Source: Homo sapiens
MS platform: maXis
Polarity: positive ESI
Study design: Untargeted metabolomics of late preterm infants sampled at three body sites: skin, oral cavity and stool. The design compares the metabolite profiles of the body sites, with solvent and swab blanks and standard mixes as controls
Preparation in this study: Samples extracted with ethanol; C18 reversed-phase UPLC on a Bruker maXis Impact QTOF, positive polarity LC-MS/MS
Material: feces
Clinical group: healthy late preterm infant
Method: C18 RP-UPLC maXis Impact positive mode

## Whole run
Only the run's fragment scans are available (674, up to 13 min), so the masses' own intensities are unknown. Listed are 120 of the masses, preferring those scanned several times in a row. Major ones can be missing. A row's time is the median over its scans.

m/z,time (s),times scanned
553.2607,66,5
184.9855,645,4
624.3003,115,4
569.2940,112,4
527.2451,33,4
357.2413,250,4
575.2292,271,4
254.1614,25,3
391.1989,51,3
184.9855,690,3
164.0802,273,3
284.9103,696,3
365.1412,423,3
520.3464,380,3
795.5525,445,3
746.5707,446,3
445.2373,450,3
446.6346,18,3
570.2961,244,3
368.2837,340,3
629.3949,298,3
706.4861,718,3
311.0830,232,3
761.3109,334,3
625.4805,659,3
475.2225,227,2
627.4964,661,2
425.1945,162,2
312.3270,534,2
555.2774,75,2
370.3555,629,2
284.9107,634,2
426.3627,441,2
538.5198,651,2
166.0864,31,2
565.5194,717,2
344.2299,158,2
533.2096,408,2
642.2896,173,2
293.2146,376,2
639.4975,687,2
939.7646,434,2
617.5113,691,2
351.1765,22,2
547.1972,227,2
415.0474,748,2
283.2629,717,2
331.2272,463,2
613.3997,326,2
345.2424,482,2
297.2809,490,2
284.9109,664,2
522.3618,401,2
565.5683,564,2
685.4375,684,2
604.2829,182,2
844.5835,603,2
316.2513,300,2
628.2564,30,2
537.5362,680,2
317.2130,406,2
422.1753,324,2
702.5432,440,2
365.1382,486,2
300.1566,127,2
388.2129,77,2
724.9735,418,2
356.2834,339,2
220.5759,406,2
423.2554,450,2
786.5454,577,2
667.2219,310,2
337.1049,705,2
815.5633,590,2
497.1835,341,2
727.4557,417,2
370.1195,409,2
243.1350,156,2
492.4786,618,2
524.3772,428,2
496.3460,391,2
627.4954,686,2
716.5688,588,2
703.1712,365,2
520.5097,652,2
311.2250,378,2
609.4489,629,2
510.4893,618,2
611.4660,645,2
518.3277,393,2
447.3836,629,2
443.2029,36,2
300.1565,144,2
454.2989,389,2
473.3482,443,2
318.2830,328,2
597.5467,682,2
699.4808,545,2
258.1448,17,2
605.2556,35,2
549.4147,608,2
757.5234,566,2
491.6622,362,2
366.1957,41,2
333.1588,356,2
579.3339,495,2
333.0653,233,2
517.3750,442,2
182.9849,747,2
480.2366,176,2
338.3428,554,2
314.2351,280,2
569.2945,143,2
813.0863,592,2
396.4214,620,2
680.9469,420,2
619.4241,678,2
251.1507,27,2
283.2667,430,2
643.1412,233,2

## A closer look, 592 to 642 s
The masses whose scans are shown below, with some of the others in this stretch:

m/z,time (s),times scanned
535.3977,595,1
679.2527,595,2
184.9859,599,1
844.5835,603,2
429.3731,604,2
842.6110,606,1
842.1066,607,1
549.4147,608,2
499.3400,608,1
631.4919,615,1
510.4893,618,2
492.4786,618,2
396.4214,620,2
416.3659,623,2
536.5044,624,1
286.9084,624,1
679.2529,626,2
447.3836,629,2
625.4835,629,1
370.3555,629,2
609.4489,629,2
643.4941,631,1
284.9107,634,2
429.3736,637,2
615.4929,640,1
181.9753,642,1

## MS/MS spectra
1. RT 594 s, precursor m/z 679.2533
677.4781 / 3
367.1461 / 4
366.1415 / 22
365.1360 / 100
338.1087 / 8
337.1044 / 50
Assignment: Candidate ion formulas, none certain: C40H39O10+ 0.15. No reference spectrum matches.

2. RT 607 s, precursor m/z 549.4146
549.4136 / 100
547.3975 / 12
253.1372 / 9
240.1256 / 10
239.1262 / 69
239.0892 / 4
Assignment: Candidate ion formulas, none certain: C28H57N2O8+ 0.10. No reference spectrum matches.

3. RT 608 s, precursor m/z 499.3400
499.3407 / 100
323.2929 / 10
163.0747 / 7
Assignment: Best ion formula, uncertain: C29H48NaO5+. Another ion of the same compound would help confirm this. Confidence 0.59.

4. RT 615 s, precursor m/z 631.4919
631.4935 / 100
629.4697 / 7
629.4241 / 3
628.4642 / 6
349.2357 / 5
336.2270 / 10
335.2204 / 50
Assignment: Candidate ion formulas, none certain: C34H67N2O8+ 0.10. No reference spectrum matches.

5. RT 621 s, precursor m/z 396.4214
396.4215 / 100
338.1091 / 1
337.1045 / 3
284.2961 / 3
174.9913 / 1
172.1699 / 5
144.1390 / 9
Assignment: Best ion formula, uncertain: C26H54NO+. Confidence 0.73.
Annotated peaks: 144.1390 C8H18NO+; 172.1699 C10H22NO+; 284.2961 C18H38NO+; 396.4215 C26H54NO+ precursor
Candidates for C26H53NO [M+H]+, with the chance of each: 6% 16-methyl-N-octylheptadecanamide, CCCCCCCCNC(=O)CCCCCCCCCCCCCCC(C)C; 6% N-octadecyloctanamide, CCCCCCCCCCCCCCCCCCNC(=O)CCCCCCC; 88% something else

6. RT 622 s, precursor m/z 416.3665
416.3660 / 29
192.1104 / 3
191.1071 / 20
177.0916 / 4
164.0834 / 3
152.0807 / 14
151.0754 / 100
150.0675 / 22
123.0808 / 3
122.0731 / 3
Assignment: Candidate ion formulas, none certain: C26H46N3O+ 0.41. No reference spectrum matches.

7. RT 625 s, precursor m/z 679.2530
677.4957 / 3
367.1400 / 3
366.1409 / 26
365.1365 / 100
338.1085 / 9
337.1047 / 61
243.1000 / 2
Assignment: Candidate ion formulas, none certain: C40H39O10+ 0.12. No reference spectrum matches.

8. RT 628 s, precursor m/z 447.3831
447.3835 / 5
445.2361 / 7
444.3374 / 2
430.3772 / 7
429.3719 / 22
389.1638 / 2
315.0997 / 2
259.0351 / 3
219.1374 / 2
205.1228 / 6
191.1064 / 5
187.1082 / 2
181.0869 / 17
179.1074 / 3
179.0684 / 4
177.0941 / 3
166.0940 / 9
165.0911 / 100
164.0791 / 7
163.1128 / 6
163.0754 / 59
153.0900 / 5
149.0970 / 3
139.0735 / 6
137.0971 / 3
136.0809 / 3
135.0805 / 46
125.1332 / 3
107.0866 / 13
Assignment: C29H51O3+; most likely C29H50O3 as [M+H]+. No structure assigned. Confidence 0.80. Class: Prenol lipids.
Annotated peaks: 107.0866 C8H11+; 135.0805 C9H11O+; 153.0900 C9H13O2+; 163.0754 C10H11O2+; 163.1128 C11H15O+; 165.0911 C10H13O2+; 181.0869 C10H13O3+; 191.1064 C12H15O2+; 205.1228 C13H17O2+; 429.3719 C29H49O2+ loss of H2O; 447.3835 C29H51O3+ precursor
Candidates for C29H50O3 [M+H]+, with the chance of each: 28% Tocopherylquinone, CC1=C(C)C(=O)C(CCC(C)(O)CCCC(C)CCCC(C)CCCC(C)C)=C(C)C1=O; 12% CC1=C(C)C2(O)OC(C)(CCCC(C)CCCC(C)CCCC(C)C)CCC2=C(C)C1=O; 11% CC1=C(C)C2=C(CCC(C)(CCCC(C)CCCC(C)CCCC(C)C)O2)C(C)(O)C1=O; 11% Cc1c(O)c(C)c2c(c1CO)OC(C)(CCCC(C)CCCC(C)CCCC(C)C)CC2; 11% CC1=C(C)C(=O)C2(CCC(C)CCCC(C)CCCC(C)CCCC(C)C)OC2(C)C1=O; 27% something else

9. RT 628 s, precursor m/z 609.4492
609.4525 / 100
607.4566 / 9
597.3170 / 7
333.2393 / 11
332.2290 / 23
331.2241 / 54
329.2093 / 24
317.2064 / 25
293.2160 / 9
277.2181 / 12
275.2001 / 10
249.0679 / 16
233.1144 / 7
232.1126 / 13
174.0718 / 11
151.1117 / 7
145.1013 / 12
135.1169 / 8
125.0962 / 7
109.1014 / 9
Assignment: Candidate ion formulas, none certain: C34H61N2O7+ 0.12. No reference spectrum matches.

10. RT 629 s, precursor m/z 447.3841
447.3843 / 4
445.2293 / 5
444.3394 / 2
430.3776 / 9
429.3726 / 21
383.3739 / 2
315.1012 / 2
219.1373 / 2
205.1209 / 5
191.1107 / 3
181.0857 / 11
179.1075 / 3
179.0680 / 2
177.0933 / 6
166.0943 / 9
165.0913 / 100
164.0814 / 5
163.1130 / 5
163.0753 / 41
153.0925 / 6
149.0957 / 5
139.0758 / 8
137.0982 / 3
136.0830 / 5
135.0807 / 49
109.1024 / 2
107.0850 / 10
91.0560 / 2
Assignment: Composition C29H51O3+; not identified further. Confidence 1.00. Class: Prenol lipids.
Annotated peaks: 107.0850 C8H11+; 135.0807 C9H11O+; 139.0758 C8H11O2+; 149.0957 C10H13O+; 153.0925 C9H13O2+; 163.0753 C10H11O2+; 163.1130 C11H15O+; 165.0913 C10H13O2+; 177.0933 C11H13O2+; 181.0857 C10H13O3+; 205.1209 C13H17O2+; 429.3726 C29H49O2+ loss of H2O; 447.3843 C29H51O3+ precursor

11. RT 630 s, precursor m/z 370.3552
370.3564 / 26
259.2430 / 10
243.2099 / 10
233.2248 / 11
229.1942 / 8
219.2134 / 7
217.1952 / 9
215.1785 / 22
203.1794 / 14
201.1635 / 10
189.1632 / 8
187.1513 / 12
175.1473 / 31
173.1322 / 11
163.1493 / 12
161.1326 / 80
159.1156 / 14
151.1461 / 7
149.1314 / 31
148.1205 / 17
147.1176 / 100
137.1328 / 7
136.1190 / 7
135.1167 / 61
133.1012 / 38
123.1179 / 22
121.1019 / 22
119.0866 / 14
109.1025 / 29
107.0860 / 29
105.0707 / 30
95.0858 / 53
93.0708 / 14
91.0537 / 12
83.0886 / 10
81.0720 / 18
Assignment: Best ion formula, uncertain: C27H45+. What was isolated is the M+1 isotope of that ion. Confidence 0.75.

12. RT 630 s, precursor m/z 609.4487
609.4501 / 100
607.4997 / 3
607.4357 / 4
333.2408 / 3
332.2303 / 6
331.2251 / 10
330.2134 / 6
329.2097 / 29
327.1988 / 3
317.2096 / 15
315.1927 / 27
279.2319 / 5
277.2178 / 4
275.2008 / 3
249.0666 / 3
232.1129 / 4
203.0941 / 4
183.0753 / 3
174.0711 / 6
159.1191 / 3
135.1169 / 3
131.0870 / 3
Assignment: Candidate ion formulas, none certain: C34H61N2O7+ 0.09. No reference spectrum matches.

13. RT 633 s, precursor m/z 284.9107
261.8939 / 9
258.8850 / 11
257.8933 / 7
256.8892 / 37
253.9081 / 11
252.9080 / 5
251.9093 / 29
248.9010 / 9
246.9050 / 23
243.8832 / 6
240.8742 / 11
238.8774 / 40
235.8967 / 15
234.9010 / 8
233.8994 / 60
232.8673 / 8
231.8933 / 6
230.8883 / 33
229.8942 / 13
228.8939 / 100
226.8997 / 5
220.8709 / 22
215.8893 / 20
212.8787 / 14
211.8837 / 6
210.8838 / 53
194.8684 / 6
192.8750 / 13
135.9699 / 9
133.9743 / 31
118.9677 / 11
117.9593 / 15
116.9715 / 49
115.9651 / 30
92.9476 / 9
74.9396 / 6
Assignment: Reads as inorganic or metal-containing ion. Confidence 0.80.

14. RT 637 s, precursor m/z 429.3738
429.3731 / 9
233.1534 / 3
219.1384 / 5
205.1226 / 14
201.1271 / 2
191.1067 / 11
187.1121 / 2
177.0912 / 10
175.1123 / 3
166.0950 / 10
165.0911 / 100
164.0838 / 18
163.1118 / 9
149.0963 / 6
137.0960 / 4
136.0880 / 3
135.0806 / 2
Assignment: C29H49O2+; most likely C29H48O2 as [M+H]+. No structure assigned. Confidence 0.74. Class: Prenol lipids.
Annotated peaks: 137.0960 C9H13O+; 149.0963 C10H13O+; 163.1118 C11H15O+; 165.0911 C10H13O2+; 177.0912 C11H13O2+; 191.1067 C12H15O2+; 205.1226 C13H17O2+; 219.1384 C14H19O2+; 429.3731 C29H49O2+ precursor

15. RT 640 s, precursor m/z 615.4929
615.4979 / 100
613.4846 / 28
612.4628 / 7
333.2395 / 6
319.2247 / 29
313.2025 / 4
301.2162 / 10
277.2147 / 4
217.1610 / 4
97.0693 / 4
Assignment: Best ion formula, uncertain: C37H68NaO5+. Another ion of the same compound would help confirm this. Confidence 0.66.
Annotated peaks: 217.1610 C15H21O+; 333.2395 C19H34NaO3+; 615.4979 C37H68NaO5+ precursor

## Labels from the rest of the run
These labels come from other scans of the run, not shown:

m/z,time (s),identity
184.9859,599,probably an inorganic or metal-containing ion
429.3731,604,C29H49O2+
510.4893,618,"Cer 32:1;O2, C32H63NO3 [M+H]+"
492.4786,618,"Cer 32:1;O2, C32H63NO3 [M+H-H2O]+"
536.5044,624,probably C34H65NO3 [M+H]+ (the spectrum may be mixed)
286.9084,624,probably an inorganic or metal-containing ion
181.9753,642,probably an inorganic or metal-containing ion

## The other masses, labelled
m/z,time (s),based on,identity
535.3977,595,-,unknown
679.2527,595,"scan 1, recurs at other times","unknown (perhaps background, or a peak's tail)"
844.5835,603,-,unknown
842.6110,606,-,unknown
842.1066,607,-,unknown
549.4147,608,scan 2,unknown
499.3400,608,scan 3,tentatively C29H48NaO5+
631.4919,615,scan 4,unknown
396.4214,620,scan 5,tentatively C26H54NO+
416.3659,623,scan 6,unknown
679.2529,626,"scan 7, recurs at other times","unknown (perhaps background, or a peak's tail)"
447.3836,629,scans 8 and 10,probably C29H50O3 [M+H]+
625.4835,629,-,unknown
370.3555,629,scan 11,perhaps an isotope peak of C27H45+
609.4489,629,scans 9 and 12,unknown
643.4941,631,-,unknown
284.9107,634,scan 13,probably an inorganic or metal-containing ion
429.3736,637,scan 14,probably C29H48O2 [M+H]+
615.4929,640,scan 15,tentatively C37H68NaO5+